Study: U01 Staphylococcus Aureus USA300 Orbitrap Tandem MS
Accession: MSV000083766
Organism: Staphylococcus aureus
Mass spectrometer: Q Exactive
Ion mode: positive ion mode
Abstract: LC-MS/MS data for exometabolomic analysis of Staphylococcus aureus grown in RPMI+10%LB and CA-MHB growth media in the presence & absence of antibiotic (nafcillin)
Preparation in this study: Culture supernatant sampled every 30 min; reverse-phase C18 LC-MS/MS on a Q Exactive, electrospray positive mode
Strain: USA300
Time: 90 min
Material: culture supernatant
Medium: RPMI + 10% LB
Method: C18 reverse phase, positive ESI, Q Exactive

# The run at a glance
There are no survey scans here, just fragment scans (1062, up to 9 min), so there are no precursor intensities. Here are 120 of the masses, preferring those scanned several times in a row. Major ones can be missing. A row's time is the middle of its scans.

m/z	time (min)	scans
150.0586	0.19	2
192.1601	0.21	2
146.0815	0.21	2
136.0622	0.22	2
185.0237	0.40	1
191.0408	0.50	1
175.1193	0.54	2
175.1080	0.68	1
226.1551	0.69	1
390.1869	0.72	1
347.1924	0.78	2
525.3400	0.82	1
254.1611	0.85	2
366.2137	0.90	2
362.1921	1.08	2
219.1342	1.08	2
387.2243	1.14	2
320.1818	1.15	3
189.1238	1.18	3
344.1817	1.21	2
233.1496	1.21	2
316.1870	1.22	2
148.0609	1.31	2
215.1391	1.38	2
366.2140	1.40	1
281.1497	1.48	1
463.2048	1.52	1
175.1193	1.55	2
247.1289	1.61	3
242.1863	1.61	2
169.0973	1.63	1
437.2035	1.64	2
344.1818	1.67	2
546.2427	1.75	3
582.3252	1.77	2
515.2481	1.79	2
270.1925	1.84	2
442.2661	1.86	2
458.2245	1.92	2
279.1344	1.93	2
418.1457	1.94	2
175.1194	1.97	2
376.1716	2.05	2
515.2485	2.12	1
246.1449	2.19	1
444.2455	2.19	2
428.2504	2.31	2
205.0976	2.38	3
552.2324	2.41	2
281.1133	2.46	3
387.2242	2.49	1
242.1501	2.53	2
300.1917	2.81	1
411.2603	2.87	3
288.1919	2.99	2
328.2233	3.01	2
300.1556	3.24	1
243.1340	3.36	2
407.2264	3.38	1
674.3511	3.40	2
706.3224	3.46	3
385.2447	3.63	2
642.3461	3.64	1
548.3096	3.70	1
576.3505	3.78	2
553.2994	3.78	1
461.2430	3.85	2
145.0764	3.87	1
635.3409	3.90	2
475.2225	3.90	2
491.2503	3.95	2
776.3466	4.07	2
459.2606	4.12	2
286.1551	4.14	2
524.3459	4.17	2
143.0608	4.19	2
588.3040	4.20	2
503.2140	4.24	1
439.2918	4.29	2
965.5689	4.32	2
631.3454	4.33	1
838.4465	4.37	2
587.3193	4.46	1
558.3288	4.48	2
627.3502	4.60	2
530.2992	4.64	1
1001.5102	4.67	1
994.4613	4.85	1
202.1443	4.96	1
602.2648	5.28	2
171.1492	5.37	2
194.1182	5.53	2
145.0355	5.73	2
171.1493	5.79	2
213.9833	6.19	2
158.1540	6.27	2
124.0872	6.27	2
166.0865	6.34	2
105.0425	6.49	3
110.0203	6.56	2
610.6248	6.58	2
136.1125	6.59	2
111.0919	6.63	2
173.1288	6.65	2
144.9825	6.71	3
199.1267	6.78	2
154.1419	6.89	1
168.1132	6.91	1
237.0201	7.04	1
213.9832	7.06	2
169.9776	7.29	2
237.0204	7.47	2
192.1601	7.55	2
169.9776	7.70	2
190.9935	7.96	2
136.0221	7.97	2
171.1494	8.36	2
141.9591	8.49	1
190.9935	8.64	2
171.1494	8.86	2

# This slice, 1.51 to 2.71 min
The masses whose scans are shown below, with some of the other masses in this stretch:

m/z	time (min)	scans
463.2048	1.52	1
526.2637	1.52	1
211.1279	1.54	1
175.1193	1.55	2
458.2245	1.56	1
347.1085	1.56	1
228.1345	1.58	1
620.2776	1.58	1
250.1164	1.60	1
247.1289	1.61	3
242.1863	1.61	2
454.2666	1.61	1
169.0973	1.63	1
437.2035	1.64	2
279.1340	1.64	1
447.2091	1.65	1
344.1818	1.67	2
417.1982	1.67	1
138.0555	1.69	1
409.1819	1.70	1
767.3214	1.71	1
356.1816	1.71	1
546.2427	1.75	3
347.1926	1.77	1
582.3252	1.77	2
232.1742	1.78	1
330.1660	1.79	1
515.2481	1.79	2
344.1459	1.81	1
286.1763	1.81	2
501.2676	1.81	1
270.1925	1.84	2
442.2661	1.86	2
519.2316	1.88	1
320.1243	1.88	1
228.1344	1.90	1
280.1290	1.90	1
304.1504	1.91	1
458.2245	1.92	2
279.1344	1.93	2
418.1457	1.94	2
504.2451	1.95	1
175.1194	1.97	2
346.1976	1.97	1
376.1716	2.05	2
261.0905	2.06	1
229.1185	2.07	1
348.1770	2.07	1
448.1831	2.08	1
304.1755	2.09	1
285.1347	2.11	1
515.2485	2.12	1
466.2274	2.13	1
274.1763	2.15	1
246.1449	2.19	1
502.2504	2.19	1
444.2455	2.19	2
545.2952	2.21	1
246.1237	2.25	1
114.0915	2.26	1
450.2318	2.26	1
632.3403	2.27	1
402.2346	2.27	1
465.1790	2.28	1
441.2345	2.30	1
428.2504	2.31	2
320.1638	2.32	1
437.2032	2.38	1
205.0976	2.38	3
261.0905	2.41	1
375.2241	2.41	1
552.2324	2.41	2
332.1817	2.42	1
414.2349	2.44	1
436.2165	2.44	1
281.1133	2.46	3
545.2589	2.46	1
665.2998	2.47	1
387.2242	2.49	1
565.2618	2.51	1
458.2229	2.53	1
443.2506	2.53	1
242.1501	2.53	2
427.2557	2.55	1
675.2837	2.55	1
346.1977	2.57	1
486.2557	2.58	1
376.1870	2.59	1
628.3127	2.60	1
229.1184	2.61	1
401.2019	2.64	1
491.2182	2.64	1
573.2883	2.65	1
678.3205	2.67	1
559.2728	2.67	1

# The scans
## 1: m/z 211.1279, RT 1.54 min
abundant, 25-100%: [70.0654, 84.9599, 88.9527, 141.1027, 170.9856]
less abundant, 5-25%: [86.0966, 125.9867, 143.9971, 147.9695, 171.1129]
Fragments with one fitting formula: 86.0966 C5H12N+, 70.0654 C4H8N+. No formula scored well. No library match.

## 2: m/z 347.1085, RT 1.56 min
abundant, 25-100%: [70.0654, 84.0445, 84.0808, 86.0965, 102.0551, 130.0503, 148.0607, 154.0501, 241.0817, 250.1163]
Ion C13H19N2O9+, likely [M+H]+ of C13H18N2O9; structure open. (p = 0.93). Likely class: Carboxylic acids and derivatives.
Ranked candidates for C13H18N2O9 [M+H]+:
15% CC(=O)C(=O)NC(CCC(=O)O)C(=O)NC(CCC(=O)O)C(=O)O (in silico)
85% not listed
Fragment ions:
70.0654 C4H8N+
84.0445 C4H6NO+
84.0808 C5H10N+
86.0965 C5H12N+
102.0551 C4H8NO2+
130.0503 C5H8NO3+
148.0607 C5H10NO4+
154.0501 C7H8NO3+
241.0817 C10H13N2O5+

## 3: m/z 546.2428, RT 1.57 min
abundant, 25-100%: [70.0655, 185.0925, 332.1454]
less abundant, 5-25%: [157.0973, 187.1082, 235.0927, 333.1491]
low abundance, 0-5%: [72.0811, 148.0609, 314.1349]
Ion C22H36N5O11+, likely [M+H]+ of C22H35N5O11; structure open. (p = 0.81). Likely class: Polypeptides. This scan alone may not settle the call.
Ranked candidates for C22H35N5O11 [M+H]+:
15% CC(C)C(NC(=O)C(N)CC(=O)O)C(=O)N1CCCC1C(=O)NC(CO)C(=O)NC(CCC(=O)O)C(=O)O (in silico)
85% not listed
Fragment ions:
70.0655 C4H8N+
72.0811 C4H10N+
148.0609 C5H10NO4+
157.0973 C7H13N2O2+
185.0925 C8H13N2O3+
187.1082 C8H15N2O3+
235.0927 C8H15N2O6+
314.1349 C13H20N3O6+
332.1454 C13H22N3O7+

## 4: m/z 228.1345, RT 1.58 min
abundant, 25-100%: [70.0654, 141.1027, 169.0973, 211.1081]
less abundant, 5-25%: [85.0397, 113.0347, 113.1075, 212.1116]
Composition C10H18N3O3+; not identified further. (p = 0.99). Likely class: Carboxylic acids and derivatives.
Fragment ions:
70.0654 C4H8N+
85.0397 C3H5N2O+
113.0347 C4H5N2O2+
113.1075 C6H13N2+
141.1027 C7H13N2O+
169.0973 C8H13N2O2+
211.1081 C10H15N2O3+

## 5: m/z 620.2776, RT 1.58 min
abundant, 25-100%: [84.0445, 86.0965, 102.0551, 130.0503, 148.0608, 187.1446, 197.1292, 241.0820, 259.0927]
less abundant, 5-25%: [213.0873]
Ion C25H42N5O13+, likely [M+H]+ of C25H41N5O13; structure open. (p = 0.99). Likely class: Polypeptides.
Ranked candidates for C25H41N5O13 [M+H]+:
9% CC(C)CC(N)C(=O)NC(C(=O)NC(CCC(=O)O)C(=O)NC(CCC(=O)O)C(=O)NC(CCC(=O)O)C(=O)O)C(C)O (in silico)
4% CCC(C)C(N)C(=O)NC(C(=O)NC(CCC(=O)O)C(=O)NC(CCC(=O)O)C(=O)NC(CCC(=O)O)C(=O)O)C(C)O (in silico)
87% not listed
Fragment ions:
84.0445 C4H6NO+
86.0965 C5H12N+
102.0551 C4H8NO2+
130.0503 C5H8NO3+
148.0608 C5H10NO4+
187.1446 C9H19N2O2+
197.1292 C10H17N2O2+
213.0873 C9H13N2O4+
241.0820 C10H13N2O5+
259.0927 C10H15N2O6+

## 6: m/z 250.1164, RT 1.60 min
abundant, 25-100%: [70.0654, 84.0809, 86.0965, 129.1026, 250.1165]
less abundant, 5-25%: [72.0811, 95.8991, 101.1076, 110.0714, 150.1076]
Composition C10H17N3NaO3+; not identified further. (p = 0.97). Likely class: Carboxylic acids and derivatives. Another ion of the same compound would help confirm this.
Fragment ions:
70.0654 C4H8N+
72.0811 C4H10N+
84.0809 C5H10N+
86.0965 C5H12N+
101.1076 C5H13N2+
110.0714 C5H8N3+
129.1026 C6H13N2O+
250.1165 C10H17N3NaO3+ (precursor)

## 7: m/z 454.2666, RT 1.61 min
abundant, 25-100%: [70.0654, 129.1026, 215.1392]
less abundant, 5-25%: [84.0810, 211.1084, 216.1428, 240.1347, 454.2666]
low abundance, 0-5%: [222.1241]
Composition C21H36N5O6+; not identified further. (p = 0.99). Likely class: Polypeptides.
Fragment ions:
70.0654 C4H8N+
84.0810 C5H10N+
129.1026 C6H13N2O+
211.1084 C10H15N2O3+
215.1392 C10H19N2O3+
222.1241 C11H16N3O2+
240.1347 C11H18N3O3+
454.2666 C21H36N5O6+ (precursor)

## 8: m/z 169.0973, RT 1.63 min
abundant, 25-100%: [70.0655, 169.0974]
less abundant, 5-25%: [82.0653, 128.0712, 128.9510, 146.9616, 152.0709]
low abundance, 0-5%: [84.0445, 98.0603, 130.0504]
Composition C8H13N2O2+; not identified further. (p = 1.00).
Fragment ions:
70.0655 C4H8N+
82.0653 C5H8N+
84.0445 C4H6NO+
98.0603 C5H8NO+
128.0712 C6H10NO2+
152.0709 C8H10NO2+
169.0974 C8H13N2O2+ (precursor)

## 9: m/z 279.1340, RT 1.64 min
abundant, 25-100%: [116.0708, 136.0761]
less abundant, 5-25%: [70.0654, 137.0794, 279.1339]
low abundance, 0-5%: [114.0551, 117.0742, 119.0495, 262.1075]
Neutral formula C14H18N2O4 ([M+H]+); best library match tyrosyl-proline, SMILES NC(Cc1ccc(O)cc1)C(=O)N1CCCC1C(=O)O. Belongs to Carboxylic acids and derivatives.
Fragment ions:
70.0654 C4H8N+ pyrrolinium (proline/pyrrolidine immonium)
114.0551 C5H8NO2+ (*N1CCCC1C(=O)O)
116.0708 C5H10NO2+ (*N1CCCC1C(=O)O)
119.0495 C8H7O+
136.0761 C8H10NO+ tyrosine immonium
262.1075 C14H16NO4+
279.1339 C14H19N2O4+ (precursor)

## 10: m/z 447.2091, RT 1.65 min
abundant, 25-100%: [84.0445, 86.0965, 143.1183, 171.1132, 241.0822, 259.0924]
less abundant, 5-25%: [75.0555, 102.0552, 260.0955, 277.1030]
Ion C18H31N4O9+, likely [M+H]+ of C18H30N4O9; structure open. (p = 0.98).
Ranked candidates for C18H30N4O9 [M+H]+:
9% CCC(C)C(NC(=O)CN)C(=O)NC(CCC(=O)O)C(=O)NC(CCC(=O)O)C(=O)O (in silico)
4% CC(C)CC(NC(=O)CN)C(=O)NC(CCC(=O)O)C(=O)NC(CCC(=O)O)C(=O)O (in silico)
87% not listed
Fragment ions:
75.0555 C2H7N2O+
84.0445 C4H6NO+
86.0965 C5H12N+
102.0552 C4H8NO2+
143.1183 C7H15N2O+
171.1132 C8H15N2O2+
241.0822 C10H13N2O5+
259.0924 C10H15N2O6+
277.1030 C10H17N2O7+

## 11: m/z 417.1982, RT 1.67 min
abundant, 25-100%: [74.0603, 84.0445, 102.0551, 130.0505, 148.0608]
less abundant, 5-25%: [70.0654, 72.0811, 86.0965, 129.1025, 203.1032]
Tentative composition C17H29N4O8+. (p = 0.65).
Fragment ions:
70.0654 C4H8N+
72.0811 C4H10N+
74.0603 C3H8NO+
84.0445 C4H6NO+
86.0965 C5H12N+
102.0551 C4H8NO2+
129.1025 C6H13N2O+
130.0505 C5H8NO3+
148.0608 C5H10NO4+
203.1032 C8H15N2O4+

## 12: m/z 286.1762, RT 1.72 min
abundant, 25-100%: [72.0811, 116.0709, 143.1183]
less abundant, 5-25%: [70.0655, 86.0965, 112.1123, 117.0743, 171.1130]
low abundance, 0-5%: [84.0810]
[M+H]+ of C13H23N3O4; a weak lead is Ala-Val-Pro, CC(N)C(=O)NC(C(=O)N1CCCC1C(=O)O)C(C)C or something close to it. (p = 0.52). Likely class: Carboxylic acids and derivatives.
Fragment ions:
70.0655 C4H8N+
72.0811 C4H10N+
84.0810 C5H10N+
86.0965 C5H12N+
112.1123 C7H14N+
116.0709 C5H10NO2+
143.1183 C7H15N2O+
171.1130 C8H15N2O2+

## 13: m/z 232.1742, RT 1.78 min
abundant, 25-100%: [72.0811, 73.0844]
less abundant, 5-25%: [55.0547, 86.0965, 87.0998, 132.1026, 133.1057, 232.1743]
[M+H]+ of C11H22N2O3; a weak lead is ValylIsoleucine, CCC(C)C(NC(=O)C(N)C(C)C)C(=O)O or something close to it. (p = 0.51) Likely class: Carboxylic acids and derivatives. What was isolated is the M+1 isotope of that ion.

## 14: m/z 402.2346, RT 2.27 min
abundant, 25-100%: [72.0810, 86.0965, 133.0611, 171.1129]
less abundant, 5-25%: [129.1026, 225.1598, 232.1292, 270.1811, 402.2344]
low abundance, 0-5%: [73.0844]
Ion C17H32N5O6+, likely [M+H]+ of C17H31N5O6; structure open. (p = 1.00). Likely class: Polypeptides.
Ranked candidates for C17H31N5O6 [M+H]+:
10% CCC(C)C(N)C(=O)NCC(=O)NC(C(=O)NC(CC(N)=O)C(=O)O)C(C)C (in silico)
6% CC(C)CC(N)C(=O)NCC(=O)NC(C(=O)NC(CC(N)=O)C(=O)O)C(C)C (in silico)
84% not listed
Fragment ions:
72.0810 C4H10N+
86.0965 C5H12N+
129.1026 C6H13N2O+
133.0611 C4H9N2O3+
171.1129 C8H15N2O2+
225.1598 C12H21N2O2+
232.1292 C9H18N3O4+
270.1811 C13H24N3O3+
402.2344 C17H32N5O6+ (precursor)

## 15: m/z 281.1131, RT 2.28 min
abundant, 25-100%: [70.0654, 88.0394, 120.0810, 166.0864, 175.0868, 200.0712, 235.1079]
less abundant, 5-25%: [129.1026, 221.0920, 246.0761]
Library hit: Asp-Phe; C13H16N2O5; [M+H]+; NC(CC(=O)O)C(=O)NC(Cc1ccccc1)C(=O)O. (Organic acids and derivatives > Carboxylic acids and derivatives).
Fragment ions:
88.0394 C3H6NO2+
120.0810 C8H10N+ phenylalanine immonium
166.0864 C9H12NO2+ (*NC(Cc1ccccc1)C(=O)O)
175.0868 C10H11N2O+
200.0712 C12H10NO2+
221.0920 C11H13N2O3+ (*C(N)C(=O)NC(Cc1ccccc1)C(=O)O)
235.1079 C12H15N2O3+
246.0761 C13H12NO4+

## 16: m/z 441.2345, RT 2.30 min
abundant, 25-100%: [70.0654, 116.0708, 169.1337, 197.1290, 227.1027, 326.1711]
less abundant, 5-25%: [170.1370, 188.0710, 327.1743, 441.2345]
Ion C20H33N4O7+, likely [M+H]+ of C20H32N4O7; structure open. (p = 0.97). Likely class: Polypeptides.
Ranked candidates for C20H32N4O7 [M+H]+:
22% CC(C)C(NC(=O)C1CCCN1)C(=O)NC(CCC(=O)O)C(=O)N1CCCC1C(=O)O (in silico)
78% not listed
Fragment ions:
70.0654 C4H8N+
116.0708 C5H10NO2+
169.1337 C9H17N2O+
188.0710 C11H10NO2+
197.1290 C10H17N2O2+
227.1027 C10H15N2O4+
326.1711 C15H24N3O5+
441.2345 C20H33N4O7+ (precursor)

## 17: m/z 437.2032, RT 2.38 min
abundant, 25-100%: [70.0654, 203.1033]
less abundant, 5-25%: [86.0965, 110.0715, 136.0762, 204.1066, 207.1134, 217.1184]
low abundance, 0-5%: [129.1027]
Ion C20H29N4O7+, likely [M+H]+ of C20H28N4O7; structure open. (p = 0.98). Likely class: Polypeptides.
Ranked candidates for C20H28N4O7 [M+H]+:
10% CC(NC(=O)C(N)Cc1ccc(O)cc1)C(=O)N1CCCC1C(=O)NC(CO)C(=O)O (in silico)
6% CC(N)C(=O)NC(Cc1ccc(O)cc1)C(=O)N1CCCC1C(=O)NC(CO)C(=O)O (in silico)
84% not listed
Fragment ions:
70.0654 C4H8N+
86.0965 C5H12N+
110.0715 C5H8N3+
129.1027 C6H13N2O+
136.0762 C8H10NO+
203.1033 C8H15N2O4+
207.1134 C11H15N2O2+
217.1184 C9H17N2O4+

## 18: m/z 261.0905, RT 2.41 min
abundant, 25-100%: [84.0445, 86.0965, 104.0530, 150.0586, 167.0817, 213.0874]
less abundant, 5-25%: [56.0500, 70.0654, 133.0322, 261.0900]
PyroGlu-Met, C10H16N2O4S, [M+H]+, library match (level 2). SMILES CSCCC(NC(=O)C1CCC(=O)N1)C(=O)O. Class: Carboxylic acids and derivatives.
Fragment ions:
84.0445 C4H6NO+ (*C1CCC(=O)N1)
86.0965 C5H12N+
104.0530 C4H10NS+
133.0322 C5H9O2S+ (*C(CCSC)C(=O)O)
150.0586 C5H12NO2S+ (*NC(CCSC)C(=O)O)
167.0817 C8H11N2O2+
213.0874 C9H13N2O4+
261.0900 C10H17N2O4S+ (precursor)

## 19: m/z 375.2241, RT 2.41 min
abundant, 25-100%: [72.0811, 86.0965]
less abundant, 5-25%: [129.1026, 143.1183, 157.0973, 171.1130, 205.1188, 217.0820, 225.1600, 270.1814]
Composition C16H31N4O6+; not identified further. (p = 0.90).
Fragment ions:
72.0811 C4H10N+
86.0965 C5H12N+
129.1026 C6H13N2O+
143.1183 C7H15N2O+
157.0973 C7H13N2O2+
171.1130 C8H15N2O2+
205.1188 C8H17N2O4+
217.0820 C8H13N2O5+
225.1600 C12H21N2O2+
270.1814 C13H24N3O3+

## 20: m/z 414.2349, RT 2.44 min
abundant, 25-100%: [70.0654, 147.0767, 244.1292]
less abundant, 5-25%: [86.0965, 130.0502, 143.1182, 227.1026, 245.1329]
Ion C18H32N5O6+, likely [M+H]+ of C18H31N5O6; structure open. (p = 1.00). Likely class: Polypeptides.
Ranked candidates for C18H31N5O6 [M+H]+:
6% CC(C)CC(NC(=O)CN)C(=O)N1CCCC1C(=O)NC(CCC(N)=O)C(=O)O (in silico)
5% CCC(C)C(NC(=O)CN)C(=O)N1CCCC1C(=O)NC(CCC(N)=O)C(=O)O (in silico)
89% not listed
Fragment ions:
70.0654 C4H8N+
86.0965 C5H12N+
130.0502 C5H8NO3+
143.1182 C7H15N2O+
147.0767 C5H11N2O3+
227.1026 C10H15N2O4+
244.1292 C10H18N3O4+

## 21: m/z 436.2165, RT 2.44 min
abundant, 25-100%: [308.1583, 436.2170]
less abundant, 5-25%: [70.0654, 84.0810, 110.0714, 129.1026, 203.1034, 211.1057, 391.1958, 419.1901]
Elutes with scan 20, and together they fit one molecule, C18H31N5O6, as [M+H]+ there and [M+Na]+ here. That would make the ion C18H31N5NaO6+.
Fragment ions:
70.0654 C4H8N+
84.0810 C5H10N+
110.0714 C5H8N3+
129.1026 C6H13N2O+
203.1034 C8H15N2O4+
211.1057 C8H16N2NaO3+
308.1583 C13H23N3NaO4+
391.1958 C17H28N4NaO5+
419.1901 C18H28N4NaO6+
436.2170 C18H31N5NaO6+ (precursor)

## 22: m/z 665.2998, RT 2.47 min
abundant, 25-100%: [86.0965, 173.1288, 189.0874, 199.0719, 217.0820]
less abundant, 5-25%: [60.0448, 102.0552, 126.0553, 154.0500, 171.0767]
Ion C26H45N6O14+, likely [M+H]+ of C26H44N6O14; structure open. (p = 0.92). Likely class: Polypeptides.
Fragment ions:
60.0448 C2H6NO+
86.0965 C5H12N+
102.0552 C4H8NO2+
126.0553 C6H8NO2+
154.0500 C7H8NO3+
171.0767 C7H11N2O3+
173.1288 C8H17N2O2+
189.0874 C7H13N2O4+
199.0719 C8H11N2O4+
217.0820 C8H13N2O5+

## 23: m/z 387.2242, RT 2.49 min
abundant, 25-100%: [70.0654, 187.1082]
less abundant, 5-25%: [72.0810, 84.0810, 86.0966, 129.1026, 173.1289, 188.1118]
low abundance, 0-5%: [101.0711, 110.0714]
Ion C17H31N4O6+, likely [M+H]+ of C17H30N4O6; structure open. (p = 0.98).
Ranked candidates for C17H30N4O6 [M+H]+:
21% CC(NC(=O)C1CCCN1C(=O)C(NC(=O)C(N)C(C)O)C(C)C)C(=O)O (in silico)
79% not listed
Fragment ions:
70.0654 C4H8N+
72.0810 C4H10N+
84.0810 C5H10N+
86.0966 C5H12N+
101.0711 C4H9N2O+
110.0714 C5H8N3+
129.1026 C6H13N2O+
173.1289 C8H17N2O2+
187.1082 C8H15N2O3+

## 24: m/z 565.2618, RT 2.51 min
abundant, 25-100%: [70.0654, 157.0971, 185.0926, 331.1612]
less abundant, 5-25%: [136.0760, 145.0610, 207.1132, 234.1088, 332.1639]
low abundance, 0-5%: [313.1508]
Ion C25H37N6O9+, likely [M+H]+ of C25H36N6O9; structure open. (p = 0.99). Likely class: Polypeptides.
Ranked candidates for C25H36N6O9 [M+H]+:
17% CC(N)C(=O)NC(Cc1ccc(O)cc1)C(=O)N1CCCC1C(=O)NC(CO)C(=O)NCC(=O)NC(C)C(=O)O (in silico)
83% not listed
Fragment ions:
70.0654 C4H8N+
136.0760 C8H10NO+
145.0610 C5H9N2O3+
157.0971 C7H13N2O2+
185.0926 C8H13N2O3+
207.1132 C11H15N2O2+
234.1088 C8H16N3O5+
331.1612 C13H23N4O6+

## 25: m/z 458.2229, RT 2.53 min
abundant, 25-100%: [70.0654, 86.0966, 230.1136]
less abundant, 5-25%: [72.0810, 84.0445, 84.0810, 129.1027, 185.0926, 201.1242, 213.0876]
Composition C19H32N5O8+; not identified further. (p = 1.00). Likely class: Polypeptides.
Fragment ions:
70.0654 C4H8N+
72.0810 C4H10N+
84.0445 C4H6NO+
84.0810 C5H10N+
86.0966 C5H12N+
129.1027 C6H13N2O+
185.0926 C8H13N2O3+
201.1242 C9H17N2O3+
213.0876 C9H13N2O4+
230.1136 C9H16N3O4+

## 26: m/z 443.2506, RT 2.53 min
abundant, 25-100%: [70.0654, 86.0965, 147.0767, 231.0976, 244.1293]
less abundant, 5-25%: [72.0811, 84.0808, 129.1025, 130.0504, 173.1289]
Composition C20H35N4O7+; not identified further. Possibly formed in the source. (p = 1.00).
Fragment ions:
70.0654 C4H8N+
72.0811 C4H10N+
84.0808 C5H10N+
86.0965 C5H12N+
129.1025 C6H13N2O+
130.0504 C5H8NO3+
147.0767 C5H11N2O3+
173.1289 C8H17N2O2+
231.0976 C9H15N2O5+
244.1293 C10H18N3O4+

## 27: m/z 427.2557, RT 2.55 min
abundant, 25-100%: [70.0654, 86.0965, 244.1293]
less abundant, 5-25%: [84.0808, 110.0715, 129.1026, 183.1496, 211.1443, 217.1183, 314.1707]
Ion C20H35N4O6+, likely [M+H]+ of C20H34N4O6; structure open. (p = 0.99). Likely class: Polypeptides.
Ranked candidates for C20H34N4O6 [M+H]+:
5% CCC(C)C(N)C(=O)N1CCCC1C(=O)N1CCCC1C(=O)NC(C(=O)O)C(C)O (in silico)
5% CC(C)CC(N)C(=O)N1CCCC1C(=O)N1CCCC1C(=O)NC(C(=O)O)C(C)O (in silico)
90% not listed
Fragment ions:
70.0654 C4H8N+
84.0808 C5H10N+
86.0965 C5H12N+
110.0715 C5H8N3+
129.1026 C6H13N2O+
183.1496 C10H19N2O+
211.1443 C11H19N2O2+
217.1183 C9H17N2O4+
244.1293 C10H18N3O4+
314.1707 C14H24N3O5+

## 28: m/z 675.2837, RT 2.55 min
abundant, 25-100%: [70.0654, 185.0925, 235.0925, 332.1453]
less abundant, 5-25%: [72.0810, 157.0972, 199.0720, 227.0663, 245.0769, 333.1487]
Composition C27H43N6O14+; not identified further. (p = 0.92).
Fragment ions:
70.0654 C4H8N+
72.0810 C4H10N+
157.0972 C7H13N2O2+
185.0925 C8H13N2O3+
199.0720 C8H11N2O4+
227.0663 C9H11N2O5+
235.0925 C8H15N2O6+
245.0769 C9H13N2O6+
332.1453 C13H22N3O7+

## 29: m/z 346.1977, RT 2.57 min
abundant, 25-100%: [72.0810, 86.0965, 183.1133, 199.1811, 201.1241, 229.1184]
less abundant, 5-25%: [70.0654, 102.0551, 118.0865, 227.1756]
Ion C15H28N3O6+, likely [M+H]+ of C15H27N3O6; structure open. (p = 0.98).
Fragment ions:
70.0654 C4H8N+
72.0810 C4H10N+
86.0965 C5H12N+
102.0551 C4H8NO2+
118.0865 C5H12NO2+
183.1133 C9H15N2O2+
199.1811 C11H23N2O+
201.1241 C9H17N2O3+
227.1756 C12H23N2O2+
229.1184 C10H17N2O4+

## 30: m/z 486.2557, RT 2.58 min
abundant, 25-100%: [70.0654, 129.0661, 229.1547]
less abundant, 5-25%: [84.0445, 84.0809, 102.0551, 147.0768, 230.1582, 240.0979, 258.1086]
Composition C21H36N5O8+; not identified further. (p = 1.00).
Fragment ions:
70.0654 C4H8N+
84.0445 C4H6NO+
84.0809 C5H10N+
102.0551 C4H8NO2+
129.0661 C5H9N2O2+
147.0768 C5H11N2O3+
229.1547 C11H21N2O3+
240.0979 C10H14N3O4+
258.1086 C10H16N3O5+

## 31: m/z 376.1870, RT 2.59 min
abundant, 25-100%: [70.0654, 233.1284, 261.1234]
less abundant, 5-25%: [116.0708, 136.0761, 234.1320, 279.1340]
Ion C19H26N3O5+, likely [M+H]+ of C19H25N3O5; structure open. (p = 1.00).
Ranked candidates for C19H25N3O5 [M+H]+:
46% Pro-Tyr-Pro, O=C(NC(Cc1ccc(O)cc1)C(=O)N1CCCC1C(=O)O)C1CCCN1
6% Tyr-Pro-Pro, NC(Cc1ccc(O)cc1)C(=O)N1CCCC1C(=O)N1CCCC1C(=O)O
48% not listed
Fragment ions:
70.0654 C4H8N+
116.0708 C5H10NO2+
136.0761 C8H10NO+
233.1284 C13H17N2O2+
261.1234 C14H17N2O3+
279.1340 C14H19N2O4+

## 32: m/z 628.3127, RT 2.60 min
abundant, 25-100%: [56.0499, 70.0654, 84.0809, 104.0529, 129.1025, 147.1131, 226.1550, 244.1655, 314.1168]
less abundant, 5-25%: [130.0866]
Composition C27H46N7O8S+; not identified further. (p = 0.91). Likely class: Polypeptides.
Fragment ions:
56.0499 C3H6N+
70.0654 C4H8N+
84.0809 C5H10N+
104.0529 C4H10NS+
129.1025 C6H13N2O+
130.0866 C6H12NO2+
147.1131 C6H15N2O2+
226.1550 C11H20N3O2+
244.1655 C11H22N3O3+

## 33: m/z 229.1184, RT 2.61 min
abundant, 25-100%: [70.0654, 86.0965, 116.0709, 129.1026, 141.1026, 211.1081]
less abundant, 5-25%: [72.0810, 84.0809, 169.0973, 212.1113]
Composition C10H17N2O4+; not identified further. (p = 1.00). Likely class: Carboxylic acids and derivatives.
Fragment ions:
70.0654 C4H8N+
72.0810 C4H10N+
84.0809 C5H10N+
86.0965 C5H12N+
116.0709 C5H10NO2+
129.1026 C6H13N2O+
141.1026 C7H13N2O+
169.0973 C8H13N2O2+
211.1081 C10H15N2O3+

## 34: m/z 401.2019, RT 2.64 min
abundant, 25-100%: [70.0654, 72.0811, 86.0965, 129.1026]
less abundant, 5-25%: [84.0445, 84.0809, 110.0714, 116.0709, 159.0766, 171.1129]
Ion C17H29N4O7+, likely [M+H]+ of C17H28N4O7; structure open. (p = 0.98). Likely class: Carboxylic acids and derivatives.
Fragment ions:
70.0654 C4H8N+
72.0811 C4H10N+
84.0445 C4H6NO+
84.0809 C5H10N+
86.0965 C5H12N+
110.0714 C5H8N3+
116.0709 C5H10NO2+
129.1026 C6H13N2O+
159.0766 C6H11N2O3+
171.1129 C8H15N2O2+

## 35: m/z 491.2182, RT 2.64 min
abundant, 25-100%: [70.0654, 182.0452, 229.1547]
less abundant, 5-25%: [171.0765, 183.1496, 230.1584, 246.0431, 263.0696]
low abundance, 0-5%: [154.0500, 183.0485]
Composition C20H35N4O8S+; not identified further. (p = 1.00). Likely class: Polypeptides.
Fragment ions:
70.0654 C4H8N+
154.0500 C7H8NO3+
171.0765 C7H11N2O3+
182.0452 C8H8NO4+
183.1496 C10H19N2O+
229.1547 C11H21N2O3+
246.0431 C9H12NO5S+
263.0696 C9H15N2O5S+

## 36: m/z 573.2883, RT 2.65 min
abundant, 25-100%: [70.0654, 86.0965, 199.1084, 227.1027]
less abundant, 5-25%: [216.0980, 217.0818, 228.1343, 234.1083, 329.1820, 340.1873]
Ion C24H41N6O10+, likely [M+H]+ of C24H40N6O10; structure open. (p = 0.98). Likely class: Polypeptides.
Ranked candidates for C24H40N6O10 [M+H]+:
9% CC(C)CC(NC(=O)C(CCC(=O)O)NC(=O)C1CCCN1)C(=O)NC(CC(N)=O)C(=O)NC(C(=O)O)C(C)O (in silico)
3% CCC(C)C(NC(=O)C(CCC(=O)O)NC(=O)C1CCCN1)C(=O)NC(CC(N)=O)C(=O)NC(C(=O)O)C(C)O (in silico)
88% not listed
Fragment ions:
70.0654 C4H8N+
86.0965 C5H12N+
199.1084 C9H15N2O3+
216.0980 C8H14N3O4+
217.0818 C8H13N2O5+
227.1027 C10H15N2O4+
228.1343 C10H18N3O3+
234.1083 C8H16N3O5+
340.1873 C16H26N3O5+

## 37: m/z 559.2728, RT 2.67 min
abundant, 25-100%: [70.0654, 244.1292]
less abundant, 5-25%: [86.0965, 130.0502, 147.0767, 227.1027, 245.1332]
Composition C23H39N6O10+; not identified further. (p = 0.98). Likely class: Polypeptides.
Fragment ions:
70.0654 C4H8N+
86.0965 C5H12N+
130.0502 C5H8NO3+
147.0767 C5H11N2O3+
227.1027 C10H15N2O4+
244.1292 C10H18N3O4+

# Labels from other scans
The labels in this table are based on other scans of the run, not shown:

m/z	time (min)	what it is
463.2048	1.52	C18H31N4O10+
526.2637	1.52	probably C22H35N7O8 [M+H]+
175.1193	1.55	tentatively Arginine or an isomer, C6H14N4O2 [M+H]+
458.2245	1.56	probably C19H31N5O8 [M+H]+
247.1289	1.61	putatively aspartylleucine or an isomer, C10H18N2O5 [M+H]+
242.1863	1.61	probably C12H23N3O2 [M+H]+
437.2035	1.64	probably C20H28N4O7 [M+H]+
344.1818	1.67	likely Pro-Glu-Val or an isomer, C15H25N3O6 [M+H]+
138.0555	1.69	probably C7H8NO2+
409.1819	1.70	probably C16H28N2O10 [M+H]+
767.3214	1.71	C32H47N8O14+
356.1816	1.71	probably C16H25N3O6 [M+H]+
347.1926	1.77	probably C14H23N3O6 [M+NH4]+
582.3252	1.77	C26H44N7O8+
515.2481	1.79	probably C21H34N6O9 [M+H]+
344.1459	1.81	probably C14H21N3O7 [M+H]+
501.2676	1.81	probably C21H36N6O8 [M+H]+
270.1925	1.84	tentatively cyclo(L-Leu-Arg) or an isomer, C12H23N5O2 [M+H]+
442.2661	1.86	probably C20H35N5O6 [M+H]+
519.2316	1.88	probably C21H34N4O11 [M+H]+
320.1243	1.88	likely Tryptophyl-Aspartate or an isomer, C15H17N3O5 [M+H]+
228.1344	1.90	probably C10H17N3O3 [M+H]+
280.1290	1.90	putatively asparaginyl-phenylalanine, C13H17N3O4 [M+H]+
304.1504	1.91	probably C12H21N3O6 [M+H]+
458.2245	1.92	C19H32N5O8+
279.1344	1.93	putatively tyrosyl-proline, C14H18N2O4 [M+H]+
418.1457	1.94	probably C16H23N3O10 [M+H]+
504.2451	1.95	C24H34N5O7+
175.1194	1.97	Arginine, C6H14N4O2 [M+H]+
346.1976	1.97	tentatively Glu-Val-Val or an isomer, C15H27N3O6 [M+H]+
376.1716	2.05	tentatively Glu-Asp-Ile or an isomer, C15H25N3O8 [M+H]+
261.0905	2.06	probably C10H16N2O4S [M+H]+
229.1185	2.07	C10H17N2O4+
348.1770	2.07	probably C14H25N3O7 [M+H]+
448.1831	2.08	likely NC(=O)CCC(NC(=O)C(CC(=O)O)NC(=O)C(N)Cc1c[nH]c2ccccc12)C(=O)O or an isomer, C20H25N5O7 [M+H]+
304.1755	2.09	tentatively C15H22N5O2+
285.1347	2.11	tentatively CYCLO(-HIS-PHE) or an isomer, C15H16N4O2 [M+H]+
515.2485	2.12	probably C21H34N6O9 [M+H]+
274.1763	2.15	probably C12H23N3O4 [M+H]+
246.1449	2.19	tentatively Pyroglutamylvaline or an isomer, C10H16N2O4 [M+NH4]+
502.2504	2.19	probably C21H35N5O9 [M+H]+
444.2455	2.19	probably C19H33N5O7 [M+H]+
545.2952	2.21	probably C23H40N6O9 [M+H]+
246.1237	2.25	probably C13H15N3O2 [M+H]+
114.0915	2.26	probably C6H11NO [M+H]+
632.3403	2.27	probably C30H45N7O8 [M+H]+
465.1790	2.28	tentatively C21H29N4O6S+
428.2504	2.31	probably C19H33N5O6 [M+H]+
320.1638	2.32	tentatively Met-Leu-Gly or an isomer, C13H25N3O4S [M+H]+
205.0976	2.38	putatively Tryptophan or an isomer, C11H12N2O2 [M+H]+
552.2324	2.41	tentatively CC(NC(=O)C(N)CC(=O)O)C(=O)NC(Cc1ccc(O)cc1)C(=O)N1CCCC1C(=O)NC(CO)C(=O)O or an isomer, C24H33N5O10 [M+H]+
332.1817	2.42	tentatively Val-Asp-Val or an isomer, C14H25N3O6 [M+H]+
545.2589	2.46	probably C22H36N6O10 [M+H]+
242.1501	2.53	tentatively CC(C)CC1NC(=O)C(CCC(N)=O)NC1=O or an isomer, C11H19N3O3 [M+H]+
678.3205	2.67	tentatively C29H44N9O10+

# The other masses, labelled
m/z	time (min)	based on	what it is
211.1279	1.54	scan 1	not assigned
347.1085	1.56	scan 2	probably C13H18N2O9 [M+H]+
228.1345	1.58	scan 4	C10H18N3O3+
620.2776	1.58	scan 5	probably C25H41N5O13 [M+H]+
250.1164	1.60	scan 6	probably C10H17N3NaO3+
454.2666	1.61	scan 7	C21H36N5O6+
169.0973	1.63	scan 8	C8H13N2O2+
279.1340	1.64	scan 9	putatively tyrosyl-proline, C14H18N2O4 [M+H]+
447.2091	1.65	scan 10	probably C18H30N4O9 [M+H]+
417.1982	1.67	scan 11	tentatively C17H29N4O8+
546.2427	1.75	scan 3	probably C22H35N5O11 [M+H]+
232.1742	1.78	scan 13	perhaps an isotope peak of C11H23N2O3+
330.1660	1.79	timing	probably [M+H]+ of the molecule that gives 347.1926 (C14H23N3O6)
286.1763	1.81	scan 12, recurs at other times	tentatively Ala-Val-Pro or an isomer, C13H23N3O4 [M+H]+ (perhaps background, or a peak's tail)
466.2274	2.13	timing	probably [M+Na]+ of the molecule that gives 444.2455 (C19H33N5O7)
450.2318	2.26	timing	probably [M+Na]+ of the molecule that gives 428.2504 (C19H33N5O6)
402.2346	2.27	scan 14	probably C17H31N5O6 [M+H]+
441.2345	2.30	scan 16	probably C20H32N4O7 [M+H]+
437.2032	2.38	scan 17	probably C20H28N4O7 [M+H]+
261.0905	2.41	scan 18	putatively PyroGlu-Met, C10H16N2O4S [M+H]+
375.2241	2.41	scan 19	C16H31N4O6+
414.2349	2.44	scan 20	probably C18H31N5O6 [M+H]+
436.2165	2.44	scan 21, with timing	probably [M+Na]+ of the molecule that gives 414.2349 (C18H31N5O6)
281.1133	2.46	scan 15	putatively Asp-Phe, C13H16N2O5 [M+H]+
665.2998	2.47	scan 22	probably C26H44N6O14 [M+H]+
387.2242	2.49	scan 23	probably C17H30N4O6 [M+H]+
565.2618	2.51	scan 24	probably C25H36N6O9 [M+H]+
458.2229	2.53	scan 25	C19H32N5O8+
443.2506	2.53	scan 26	C20H35N4O7+
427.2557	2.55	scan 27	probably C20H34N4O6 [M+H]+
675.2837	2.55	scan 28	C27H43N6O14+
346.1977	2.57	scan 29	probably C15H27N3O6 [M+H]+
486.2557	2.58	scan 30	C21H36N5O8+
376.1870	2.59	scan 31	probably C19H25N3O5 [M+H]+
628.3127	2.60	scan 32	C27H46N7O8S+
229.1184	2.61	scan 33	C10H17N2O4+
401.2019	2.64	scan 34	probably C17H28N4O7 [M+H]+
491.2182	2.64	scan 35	C20H35N4O8S+
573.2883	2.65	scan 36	probably C24H40N6O10 [M+H]+
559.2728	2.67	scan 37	C23H39N6O10+

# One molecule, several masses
- At 1.77 min, 2 masses probably come from one molecule, C14H23N3O6: 347.1926 [M+NH4]+ and 330.1660 [M+H]+.
- At 2.19 min, 2 masses probably come from one molecule, C19H33N5O7: 444.2455 [M+H]+ and 466.2274 [M+Na]+.
- At 2.31 min, 2 masses probably come from one molecule, C19H33N5O6: 428.2504 [M+H]+ and 450.2318 [M+Na]+.
- At 2.44 min, 2 masses probably come from one molecule, C18H31N5O6: 414.2349 [M+H]+ and 436.2165 [M+Na]+.